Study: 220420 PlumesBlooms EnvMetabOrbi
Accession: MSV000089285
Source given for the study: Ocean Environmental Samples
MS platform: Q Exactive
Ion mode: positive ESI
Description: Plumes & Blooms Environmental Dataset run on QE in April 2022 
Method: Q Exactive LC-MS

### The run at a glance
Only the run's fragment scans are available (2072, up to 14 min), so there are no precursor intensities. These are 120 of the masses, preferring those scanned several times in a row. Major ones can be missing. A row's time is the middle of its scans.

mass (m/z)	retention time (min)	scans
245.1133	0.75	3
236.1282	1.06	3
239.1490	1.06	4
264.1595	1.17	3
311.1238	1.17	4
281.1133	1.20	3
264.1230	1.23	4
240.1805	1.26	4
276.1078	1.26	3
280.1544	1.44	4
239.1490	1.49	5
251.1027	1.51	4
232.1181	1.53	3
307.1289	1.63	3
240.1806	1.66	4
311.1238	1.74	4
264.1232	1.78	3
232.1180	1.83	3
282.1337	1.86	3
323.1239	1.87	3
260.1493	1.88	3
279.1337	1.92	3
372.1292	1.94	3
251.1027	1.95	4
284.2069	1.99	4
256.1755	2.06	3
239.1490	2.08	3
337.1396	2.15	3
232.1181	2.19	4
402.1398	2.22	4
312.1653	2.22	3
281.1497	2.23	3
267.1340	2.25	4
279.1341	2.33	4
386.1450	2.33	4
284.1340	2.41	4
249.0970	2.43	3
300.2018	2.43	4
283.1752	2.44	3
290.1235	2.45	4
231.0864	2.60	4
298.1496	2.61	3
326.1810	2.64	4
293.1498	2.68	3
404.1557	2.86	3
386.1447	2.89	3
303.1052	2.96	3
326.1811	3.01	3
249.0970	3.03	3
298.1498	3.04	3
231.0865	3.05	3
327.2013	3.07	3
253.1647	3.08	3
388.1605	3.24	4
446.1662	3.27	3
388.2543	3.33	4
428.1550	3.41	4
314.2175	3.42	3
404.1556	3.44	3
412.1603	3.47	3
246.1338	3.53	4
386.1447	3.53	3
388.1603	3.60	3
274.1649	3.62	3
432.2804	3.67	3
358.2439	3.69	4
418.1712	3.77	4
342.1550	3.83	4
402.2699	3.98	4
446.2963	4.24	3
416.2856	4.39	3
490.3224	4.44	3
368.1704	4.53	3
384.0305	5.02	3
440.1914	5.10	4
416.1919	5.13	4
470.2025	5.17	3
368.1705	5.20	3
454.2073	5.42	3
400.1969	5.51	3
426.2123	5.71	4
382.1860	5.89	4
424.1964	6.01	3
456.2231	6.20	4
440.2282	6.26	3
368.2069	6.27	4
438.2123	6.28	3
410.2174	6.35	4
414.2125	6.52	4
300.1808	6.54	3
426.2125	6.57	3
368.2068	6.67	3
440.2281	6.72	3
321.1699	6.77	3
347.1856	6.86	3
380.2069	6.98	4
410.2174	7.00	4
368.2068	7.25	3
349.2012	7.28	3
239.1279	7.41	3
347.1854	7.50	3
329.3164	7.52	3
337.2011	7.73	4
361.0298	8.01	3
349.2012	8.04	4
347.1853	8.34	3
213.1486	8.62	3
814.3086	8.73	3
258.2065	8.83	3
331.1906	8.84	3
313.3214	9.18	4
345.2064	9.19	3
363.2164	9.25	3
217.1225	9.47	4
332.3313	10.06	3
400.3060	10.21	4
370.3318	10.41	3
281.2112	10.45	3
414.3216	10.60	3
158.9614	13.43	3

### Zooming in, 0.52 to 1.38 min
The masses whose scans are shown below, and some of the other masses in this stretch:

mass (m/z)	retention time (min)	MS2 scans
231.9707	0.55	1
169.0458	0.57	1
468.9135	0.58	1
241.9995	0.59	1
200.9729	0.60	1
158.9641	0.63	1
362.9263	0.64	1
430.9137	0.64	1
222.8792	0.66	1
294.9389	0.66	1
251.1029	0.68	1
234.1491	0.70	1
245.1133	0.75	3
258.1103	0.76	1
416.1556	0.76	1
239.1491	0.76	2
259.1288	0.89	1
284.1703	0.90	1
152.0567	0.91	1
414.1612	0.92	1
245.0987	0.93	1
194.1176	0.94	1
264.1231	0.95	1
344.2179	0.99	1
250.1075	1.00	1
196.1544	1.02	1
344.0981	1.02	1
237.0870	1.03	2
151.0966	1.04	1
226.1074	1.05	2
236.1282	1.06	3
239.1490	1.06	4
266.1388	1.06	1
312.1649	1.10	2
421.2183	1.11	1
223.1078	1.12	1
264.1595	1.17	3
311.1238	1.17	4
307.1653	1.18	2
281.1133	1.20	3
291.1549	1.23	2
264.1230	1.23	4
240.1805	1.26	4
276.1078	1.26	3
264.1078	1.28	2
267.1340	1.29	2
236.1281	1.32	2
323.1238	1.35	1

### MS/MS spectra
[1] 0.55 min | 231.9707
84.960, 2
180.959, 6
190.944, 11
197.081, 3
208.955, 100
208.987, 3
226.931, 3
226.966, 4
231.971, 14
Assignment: Likely inorganic or metal-containing ion. (p = 0.80)

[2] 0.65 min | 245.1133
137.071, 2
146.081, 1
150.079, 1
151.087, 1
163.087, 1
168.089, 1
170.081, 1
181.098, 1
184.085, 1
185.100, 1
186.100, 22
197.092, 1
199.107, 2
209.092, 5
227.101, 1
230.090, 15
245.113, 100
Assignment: Ion formula C10H17N2O5+; adduct and structure open. (p = 1.00).
Peak formulas, by exact mass:
  m/z 245.113 C10H17N2O5+ (precursor)
  m/z 230.090 C9H14N2O5+•
  m/z 209.092 C10H13N2O3+ loss of 2 H2O
  m/z 199.107 C9H15N2O3+ loss of CH2O2
  m/z 197.092 C9H13N2O3+ loss of CH4O2
  m/z 170.081 C8H12NO3+ loss of C2H5NO2
  m/z 151.087 C8H11N2O+ loss of C2H6O4
  m/z 137.071 C7H9N2O+

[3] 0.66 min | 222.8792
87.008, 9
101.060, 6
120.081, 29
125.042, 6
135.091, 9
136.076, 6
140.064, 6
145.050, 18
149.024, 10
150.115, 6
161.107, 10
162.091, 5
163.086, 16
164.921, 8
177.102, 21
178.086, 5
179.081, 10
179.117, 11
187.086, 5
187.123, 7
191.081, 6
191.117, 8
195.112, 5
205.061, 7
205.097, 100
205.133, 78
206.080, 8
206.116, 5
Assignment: Unknown.

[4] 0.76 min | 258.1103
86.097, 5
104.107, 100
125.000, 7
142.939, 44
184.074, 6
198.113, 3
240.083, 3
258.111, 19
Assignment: Ion formula C8H21NO6P+; adduct and structure open. (p = 0.98).
Peak formulas, by exact mass:
  m/z 258.111 C8H21NO6P+ (precursor)
  m/z 184.074 C5H15NO4P+ loss of C3H6O2
  m/z 125.000 C2H6O4P+
  m/z 104.107 C5H14NO+
  m/z 86.097 C5H12N+

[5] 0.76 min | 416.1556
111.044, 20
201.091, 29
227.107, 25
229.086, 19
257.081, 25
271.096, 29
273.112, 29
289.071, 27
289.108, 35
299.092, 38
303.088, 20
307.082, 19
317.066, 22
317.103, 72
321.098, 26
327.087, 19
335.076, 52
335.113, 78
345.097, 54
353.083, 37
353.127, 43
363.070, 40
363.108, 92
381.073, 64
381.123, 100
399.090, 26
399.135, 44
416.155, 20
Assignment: Likely formula C18H22O10 ([M+NH4]+, ion C18H26NO10+). (p = 0.98).
Peak formulas, by exact mass:
  m/z 416.155 C18H26NO10+ (precursor)
  m/z 363.108 C18H19O8+ loss of 2 H2O + NH3
  m/z 345.097 C18H17O7+
  m/z 335.113 C17H19O7+
  m/z 335.076 C16H15O8+
  m/z 327.087 C18H15O6+
  m/z 321.098 C16H17O7+
  m/z 317.103 C17H17O6+
  m/z 317.066 C16H13O7+
  m/z 307.082 C15H15O7+
  m/z 303.088 C16H15O6+
  m/z 299.092 C17H15O5+
  m/z 289.108 C16H17O5+
  m/z 289.071 C15H13O6+
  m/z 273.112 C16H17O4+
  m/z 271.096 C16H15O4+
  m/z 257.081 C15H13O4+
  m/z 227.107 C15H15O2+
  m/z 201.091 C13H13O2+
  m/z 111.044 C6H7O2+

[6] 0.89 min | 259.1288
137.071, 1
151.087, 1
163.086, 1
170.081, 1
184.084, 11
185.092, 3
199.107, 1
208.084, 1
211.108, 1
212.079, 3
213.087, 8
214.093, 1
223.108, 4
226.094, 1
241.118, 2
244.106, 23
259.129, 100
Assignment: Likely formula C11H18N2O5 ([M+H]+, ion C11H19N2O5+). (p = 1.00).
Structure candidates for C11H18N2O5 [M+H]+, most likely first:
  aplysiapalythine C, CN=C1CC(O)(CO)CC(NCC(=O)O)=C1OC, p=0.29
  COC1=C(NC=C(O)CO)CC(O)(CO)CC1=N (in silico), p=0.06
  not listed, p=0.65
Peak formulas, by exact mass:
  m/z 259.129 C11H19N2O5+ (precursor)
  m/z 244.106 C10H16N2O5+•
  m/z 241.118 C11H17N2O4+ loss of H2O
  m/z 223.108 C11H15N2O3+ loss of 2 H2O
  m/z 213.087 C9H13N2O4+ loss of C2H6O
  m/z 212.079 C9H12N2O4+•
  m/z 211.108 C10H15N2O3+ loss of CH4O2
  m/z 199.107 C9H15N2O3+ loss of C2H4O2
  m/z 185.092 C8H13N2O3+ loss of C3H6O2
  m/z 184.084 C8H12N2O3+•
  m/z 170.081 C8H12NO3+ loss of C3H7NO2
  m/z 163.086 C9H11N2O+
  m/z 151.087 C8H11N2O+

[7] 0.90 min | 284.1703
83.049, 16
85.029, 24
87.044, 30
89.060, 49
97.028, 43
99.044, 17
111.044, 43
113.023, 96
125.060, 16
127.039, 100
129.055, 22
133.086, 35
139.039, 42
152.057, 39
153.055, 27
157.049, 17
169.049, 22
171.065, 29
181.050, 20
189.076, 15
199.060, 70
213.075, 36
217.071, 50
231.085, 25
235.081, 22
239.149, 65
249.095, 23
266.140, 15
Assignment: Likely formula C11H22O7 ([M+NH4]+, ion C11H26NO7+). This scan alone may not settle the call. (p = 0.90).
Structure candidates for C11H22O7 [M+NH4]+, most likely first:
  O=COCCOCCOCCOCCOCCO (in silico), p=0.17
  not listed, p=0.83
Peak formulas, by exact mass:
  m/z 239.149 C10H23O6+ loss of CH3NO
  m/z 189.076 C8H13O5+
  m/z 171.065 C8H11O4+
  m/z 153.055 C8H9O3+
  m/z 139.039 C7H7O3+
  m/z 133.086 C6H13O3+
  m/z 129.055 C6H9O3+
  m/z 127.039 C6H7O3+
  m/z 125.060 C7H9O2+
  m/z 113.023 C5H5O3+
  m/z 111.044 C6H7O2+
  m/z 99.044 C5H7O2+
  m/z 97.028 C5H5O2+
  m/z 89.060 C4H9O2+
  m/z 87.044 C4H7O2+
  m/z 85.029 C4H5O2+
  m/z 83.049 C5H7O+

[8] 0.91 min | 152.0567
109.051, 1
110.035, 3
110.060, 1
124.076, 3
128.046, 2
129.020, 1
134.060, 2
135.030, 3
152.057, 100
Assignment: Ion formula C5H6N5O+; adduct and structure open.

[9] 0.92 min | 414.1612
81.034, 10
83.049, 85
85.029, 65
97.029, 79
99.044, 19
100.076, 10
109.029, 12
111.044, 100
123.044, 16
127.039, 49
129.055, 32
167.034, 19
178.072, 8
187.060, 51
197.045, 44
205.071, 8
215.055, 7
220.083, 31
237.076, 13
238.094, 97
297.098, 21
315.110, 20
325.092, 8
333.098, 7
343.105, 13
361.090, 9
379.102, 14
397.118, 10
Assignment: Fragments with one fitting formula: 129.055 C6H9O3+, 127.039 C6H7O3+, 123.044 C7H7O2+, 111.044 C6H7O2+, 109.029 C6H5O2+, 100.076 C5H10NO+, 99.044 C5H7O2+, 97.029 C5H5O2+, 85.029 C4H5O2+, 83.049 C5H7O+, 81.034 C5H5O+.

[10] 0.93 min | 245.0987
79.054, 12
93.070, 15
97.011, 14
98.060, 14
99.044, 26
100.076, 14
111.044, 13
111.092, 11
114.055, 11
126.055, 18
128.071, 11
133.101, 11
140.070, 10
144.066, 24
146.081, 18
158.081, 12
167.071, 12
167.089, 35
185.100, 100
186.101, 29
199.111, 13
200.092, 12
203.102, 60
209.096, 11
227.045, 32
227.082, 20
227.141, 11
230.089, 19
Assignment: Fragments with one fitting formula: 133.101 C10H13+, 93.070 C7H9+, 79.054 C6H7+.

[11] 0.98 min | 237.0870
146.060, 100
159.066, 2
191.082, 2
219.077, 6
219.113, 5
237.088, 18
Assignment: Ion formula C11H13N2O4+; adduct and structure open. (p = 0.99).
Structure candidates for C11H12N2O4 [M+H]+, most likely first:
  3-(3-hydroxy-2-oxo-2,3-dihydro-1H-indol-3-yl)-alanine, NC(CC1(O)C(=O)Nc2ccccc21)C(=O)O, p=0.34
  O=C(O)C(Cc1c[nH]c2ccc(O)cc12)NO, p=0.06
  Formylkynurenine, NC(CC(=O)c1ccccc1NC=O)C(=O)O, p=0.04
  not listed, p=0.56
Peak formulas, by exact mass:
  m/z 237.088 C11H13N2O4+ (precursor)
  m/z 219.077 C11H11N2O3+ loss of H2O
  m/z 146.060 C9H8NO+ loss of C2H5NO3

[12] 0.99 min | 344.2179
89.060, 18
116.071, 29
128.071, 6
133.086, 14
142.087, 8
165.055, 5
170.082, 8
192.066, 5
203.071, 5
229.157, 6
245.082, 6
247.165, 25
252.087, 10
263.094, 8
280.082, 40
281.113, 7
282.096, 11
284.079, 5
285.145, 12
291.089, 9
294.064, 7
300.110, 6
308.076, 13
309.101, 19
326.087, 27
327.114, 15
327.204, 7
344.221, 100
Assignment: Precursor loses C3H9N to 285.145. Fragments with one fitting formula: 133.086 C6H13O3+, 128.071 C6H10NO2+, 116.071 C5H10NO2+, 89.060 C4H9O2+. Often a marker: 133.086 (polyethylene glycol unit), 89.060 (polyethylene glycol unit); isomers are possible.

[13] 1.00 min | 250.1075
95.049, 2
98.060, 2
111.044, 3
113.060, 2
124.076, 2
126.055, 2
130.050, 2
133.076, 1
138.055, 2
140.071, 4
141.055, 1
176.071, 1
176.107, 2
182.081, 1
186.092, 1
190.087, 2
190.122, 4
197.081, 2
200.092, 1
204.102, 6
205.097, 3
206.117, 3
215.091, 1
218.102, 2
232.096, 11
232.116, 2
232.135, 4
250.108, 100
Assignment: Ion formula C13H16NO4+; adduct and structure open. (p = 0.99).
Peak formulas, by exact mass:
  m/z 250.108 C13H16NO4+ (precursor)
  m/z 232.096 C13H14NO3+ loss of H2O
  m/z 206.117 C12H16NO2+ loss of CO2
  m/z 204.102 C12H14NO2+ loss of CH2O2
  m/z 200.092 C9H14NO4+ loss of C4H2
  m/z 197.081 C10H13O4+ loss of C3H3N
  m/z 190.087 C11H12NO2+ loss of C2H4O2
  m/z 186.092 C12H12NO+ loss of CH2O2 + H2O
  m/z 182.081 C9H12NO3+ loss of C4H4O
  m/z 176.107 C11H14NO+ loss of C2H2O3
  m/z 176.071 C10H10NO2+ loss of C3H6O2
  m/z 141.055 C7H9O3+
  m/z 140.071 C7H10NO2+
  m/z 138.055 C7H8NO2+
  m/z 130.050 C5H8NO3+
  m/z 126.055 C6H8NO2+
  m/z 124.076 C7H10NO+
  m/z 113.060 C6H9O2+
  m/z 111.044 C6H7O2+
  m/z 98.060 C5H8NO+
  m/z 95.049 C6H7O+

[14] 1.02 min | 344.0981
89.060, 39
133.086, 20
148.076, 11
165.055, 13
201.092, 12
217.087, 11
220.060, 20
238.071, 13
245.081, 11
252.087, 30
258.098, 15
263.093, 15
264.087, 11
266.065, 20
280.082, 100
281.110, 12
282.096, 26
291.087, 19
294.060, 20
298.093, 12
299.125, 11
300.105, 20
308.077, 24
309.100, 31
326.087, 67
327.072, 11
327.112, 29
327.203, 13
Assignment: Likely formula C14H17NO9 ([M+H]+, ion C14H18NO9+). (p = 0.91).
Peak formulas, by exact mass:
  m/z 327.072 C14H15O9+ loss of NH3
  m/z 326.087 C14H16NO8+ loss of H2O
  m/z 308.077 C14H14NO7+ loss of 2 H2O
  m/z 298.093 C13H16NO7+ loss of CH2O2
  m/z 280.082 C13H14NO6+ loss of CH2O2 + H2O
  m/z 266.065 C12H12NO6+ loss of C2H6O3
  m/z 264.087 C13H14NO5+ loss of CH4O4
  m/z 258.098 C11H16NO6+ loss of C3H2O3
  m/z 252.087 C12H14NO5+ loss of C2H4O4
  m/z 238.071 C11H12NO5+
  m/z 220.060 C11H10NO4+
  m/z 217.087 C13H13O3+
  m/z 201.092 C13H13O2+
  m/z 165.055 C9H9O3+
  m/z 148.076 C9H10NO+
  m/z 133.086 C6H13O3+
  m/z 89.060 C4H9O2+

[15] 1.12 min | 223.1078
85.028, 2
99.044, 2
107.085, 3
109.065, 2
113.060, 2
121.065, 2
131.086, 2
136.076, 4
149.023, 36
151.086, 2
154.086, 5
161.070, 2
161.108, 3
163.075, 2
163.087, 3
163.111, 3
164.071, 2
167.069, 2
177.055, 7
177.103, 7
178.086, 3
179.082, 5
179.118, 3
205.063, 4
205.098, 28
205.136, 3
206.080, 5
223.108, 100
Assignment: Ion formula C11H15N2O3+; adduct and structure open. (p = 1.00).
Peak formulas, by exact mass:
  m/z 223.108 C11H15N2O3+ (precursor)
  m/z 205.098 C11H13N2O2+ loss of H2O
  m/z 179.118 C10H15N2O+ loss of CO2
  m/z 179.082 C9H11N2O2+ loss of C2H4O
  m/z 178.086 C10H12NO2+ loss of CH3NO
  m/z 177.103 C10H13N2O+ loss of CH2O2
  m/z 177.055 C10H9O3+ loss of CH6N2
  m/z 167.069 C9H11O3+ loss of C2H4N2
  m/z 164.071 C9H10NO2+ loss of C2H5NO
  m/z 163.087 C9H11N2O+ loss of C2H4O2
  m/z 163.075 C10H11O2+ loss of CH4N2O
  m/z 161.108 C10H13N2+ loss of CH2O3
  m/z 161.070 C9H9N2O+ loss of C2H6O2
  m/z 154.086 C8H12NO2+ loss of C3H3NO
  m/z 151.086 C8H11N2O+ loss of C3H4O2
  m/z 149.023 C8H5O3+ loss of C3H10N2
  m/z 136.076 C8H10NO+ loss of C3H5NO2
  m/z 131.086 C10H11+ loss of CH4N2O3
  m/z 121.065 C8H9O+
  m/z 113.060 C6H9O2+
  m/z 109.065 C7H9O+
  m/z 107.085 C8H11+
  m/z 99.044 C5H7O2+
  m/z 85.028 C4H5O2+

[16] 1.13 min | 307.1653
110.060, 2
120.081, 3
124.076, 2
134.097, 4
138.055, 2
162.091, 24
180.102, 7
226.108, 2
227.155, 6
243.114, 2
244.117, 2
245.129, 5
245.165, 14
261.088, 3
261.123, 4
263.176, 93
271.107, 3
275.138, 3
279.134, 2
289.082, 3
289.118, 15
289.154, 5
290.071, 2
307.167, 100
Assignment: Ion formula probably C16H23N2O4+. This ion alone may not settle the call. (p = 0.61).
Peak formulas, by exact mass:
  m/z 307.167 C16H23N2O4+ (precursor)
  m/z 289.154 C16H21N2O3+ loss of H2O
  m/z 263.176 C15H23N2O2+ loss of CO2
  m/z 245.165 C15H21N2O+ loss of CH2O3
  m/z 245.129 C14H17N2O2+ loss of C2H6O2
  m/z 227.155 C15H19N2+ loss of CH4O4
  m/z 180.102 C10H14NO2+
  m/z 162.091 C10H12NO+

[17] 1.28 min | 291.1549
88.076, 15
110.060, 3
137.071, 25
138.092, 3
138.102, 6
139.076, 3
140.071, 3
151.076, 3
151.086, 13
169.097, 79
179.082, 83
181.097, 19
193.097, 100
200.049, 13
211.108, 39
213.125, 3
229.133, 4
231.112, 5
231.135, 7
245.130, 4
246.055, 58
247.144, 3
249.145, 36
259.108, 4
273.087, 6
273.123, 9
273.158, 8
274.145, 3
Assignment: Likely formula C12H22N2O6 ([M+H]+, ion C12H23N2O6+). (p = 0.93).
Peak formulas, by exact mass:
  m/z 249.145 C10H21N2O5+ loss of C2H2O
  m/z 231.135 C10H19N2O4+ loss of C2H4O2
  m/z 211.108 C10H15N2O3+
  m/z 193.097 C10H13N2O2+
  m/z 181.097 C9H13N2O2+
  m/z 179.082 C9H11N2O2+
  m/z 169.097 C8H13N2O2+
  m/z 151.086 C8H11N2O+
  m/z 137.071 C7H9N2O+
  m/z 88.076 C4H10NO+

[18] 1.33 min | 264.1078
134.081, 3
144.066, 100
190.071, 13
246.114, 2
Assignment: Likely formula C10H17NO7 ([M+H]+, ion C10H18NO7+). (p = 0.78).
Structure candidates for C10H17NO7 [M+H]+, most likely first:
  CC(O)C(NC(CCCC(=O)O)C(=O)O)C(=O)O, p=0.10
  2-acetamido-5-(2,3-dihydroxypropoxy)-5-oxopentanoic acid, CC(=O)NC(CCC(=O)OCC(O)CO)C(=O)O, p=0.08
  not listed, p=0.82
Peak formulas, by exact mass:
  m/z 190.071 C7H12NO5+ loss of C3H6O2
  m/z 144.066 C6H10NO3+

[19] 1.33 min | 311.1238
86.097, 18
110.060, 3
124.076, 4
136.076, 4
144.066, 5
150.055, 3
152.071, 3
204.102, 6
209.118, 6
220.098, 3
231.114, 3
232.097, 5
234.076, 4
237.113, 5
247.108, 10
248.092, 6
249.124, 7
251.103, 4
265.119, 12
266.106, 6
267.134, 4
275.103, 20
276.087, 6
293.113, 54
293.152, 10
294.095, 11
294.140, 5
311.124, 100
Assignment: Likely formula C14H18N2O6 ([M+H]+, ion C14H19N2O6+). (p = 0.85).
Peak formulas, by exact mass:
  m/z 311.124 C14H19N2O6+ (precursor)
  m/z 293.113 C14H17N2O5+ loss of H2O
  m/z 276.087 C14H14NO5+ loss of H2O + NH3
  m/z 275.103 C14H15N2O4+ loss of 2 H2O
  m/z 267.134 C13H19N2O4+ loss of CO2
  m/z 265.119 C13H17N2O4+ loss of CH2O2
  m/z 251.103 C12H15N2O4+ loss of C2H4O2
  m/z 249.124 C13H17N2O3+ loss of CH2O3
  m/z 248.092 C13H14NO4+ loss of CH5NO2
  m/z 247.108 C13H15N2O3+ loss of CH2O2 + H2O
  m/z 237.113 C13H17O4+ loss of CH2N2O2
  m/z 234.076 C12H12NO4+ loss of C2H7NO2
  m/z 232.097 C13H14NO3+ loss of CH5NO3
  m/z 231.114 C13H15N2O2+ loss of CH4O4
  m/z 220.098 C12H14NO3+ loss of C2H5NO3
  m/z 209.118 C12H17O3+
  m/z 204.102 C12H14NO2+
  m/z 152.071 C8H10NO2+
  m/z 150.055 C8H8NO2+
  m/z 144.066 C6H10NO3+
  m/z 136.076 C8H10NO+
  m/z 124.076 C7H10NO+
  m/z 110.060 C6H8NO+
  m/z 86.097 C5H12N+

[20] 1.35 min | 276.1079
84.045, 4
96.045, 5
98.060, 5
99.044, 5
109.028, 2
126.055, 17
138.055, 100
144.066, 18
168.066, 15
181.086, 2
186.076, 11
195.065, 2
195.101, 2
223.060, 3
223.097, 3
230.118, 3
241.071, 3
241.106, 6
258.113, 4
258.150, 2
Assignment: Ion formula C11H18NO7+; adduct and structure open. (p = 1.00). Class: Organooxygen compounds.
Peak formulas, by exact mass:
  m/z 186.076 C8H12NO4+ loss of C3H6O3
  m/z 168.066 C8H10NO3+
  m/z 144.066 C6H10NO3+
  m/z 138.055 C7H8NO2+
  m/z 126.055 C6H8NO2+
  m/z 99.044 C5H7O2+
  m/z 98.060 C5H8NO+
  m/z 96.045 C5H6NO+
  m/z 84.045 C4H6NO+

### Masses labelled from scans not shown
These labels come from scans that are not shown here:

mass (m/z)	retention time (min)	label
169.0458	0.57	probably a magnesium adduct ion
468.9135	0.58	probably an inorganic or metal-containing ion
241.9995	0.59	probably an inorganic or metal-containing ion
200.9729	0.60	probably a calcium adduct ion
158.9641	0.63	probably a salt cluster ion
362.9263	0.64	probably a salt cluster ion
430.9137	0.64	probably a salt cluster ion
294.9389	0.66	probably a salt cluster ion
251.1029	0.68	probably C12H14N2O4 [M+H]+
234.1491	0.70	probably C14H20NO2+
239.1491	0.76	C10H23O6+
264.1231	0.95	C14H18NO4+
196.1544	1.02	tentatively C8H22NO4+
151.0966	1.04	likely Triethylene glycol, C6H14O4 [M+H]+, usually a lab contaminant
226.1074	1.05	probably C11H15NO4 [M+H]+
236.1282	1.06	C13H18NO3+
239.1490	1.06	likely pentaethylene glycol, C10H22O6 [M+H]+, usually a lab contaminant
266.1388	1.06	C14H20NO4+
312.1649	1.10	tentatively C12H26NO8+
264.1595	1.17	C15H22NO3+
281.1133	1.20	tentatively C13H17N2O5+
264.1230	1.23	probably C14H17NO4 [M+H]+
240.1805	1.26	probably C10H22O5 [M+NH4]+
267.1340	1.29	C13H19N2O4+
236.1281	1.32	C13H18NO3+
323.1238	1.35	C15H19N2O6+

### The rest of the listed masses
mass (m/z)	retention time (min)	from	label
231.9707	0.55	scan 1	probably an inorganic or metal-containing ion
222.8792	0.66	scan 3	not assigned
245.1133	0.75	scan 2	C10H17N2O5+
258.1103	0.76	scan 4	C8H21NO6P+
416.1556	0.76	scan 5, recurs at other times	probably C18H22O10 [M+NH4]+ (perhaps background, or a peak's tail)
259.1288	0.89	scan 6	probably C11H18N2O5 [M+H]+
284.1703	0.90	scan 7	probably C11H22O7 [M+NH4]+
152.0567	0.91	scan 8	probably C5H6N5O+
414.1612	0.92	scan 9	not assigned
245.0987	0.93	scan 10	not assigned
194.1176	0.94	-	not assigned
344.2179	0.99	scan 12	not assigned
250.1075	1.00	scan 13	C13H16NO4+
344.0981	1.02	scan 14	probably C14H17NO9 [M+H]+
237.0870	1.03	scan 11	C11H13N2O4+
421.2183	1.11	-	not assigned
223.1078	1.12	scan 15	C11H15N2O3+
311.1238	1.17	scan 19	probably C14H18N2O6 [M+H]+
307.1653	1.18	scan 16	tentatively C16H23N2O4+
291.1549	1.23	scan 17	probably C12H22N2O6 [M+H]+
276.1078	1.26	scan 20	C11H18NO7+
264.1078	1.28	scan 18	probably C10H17NO7 [M+H]+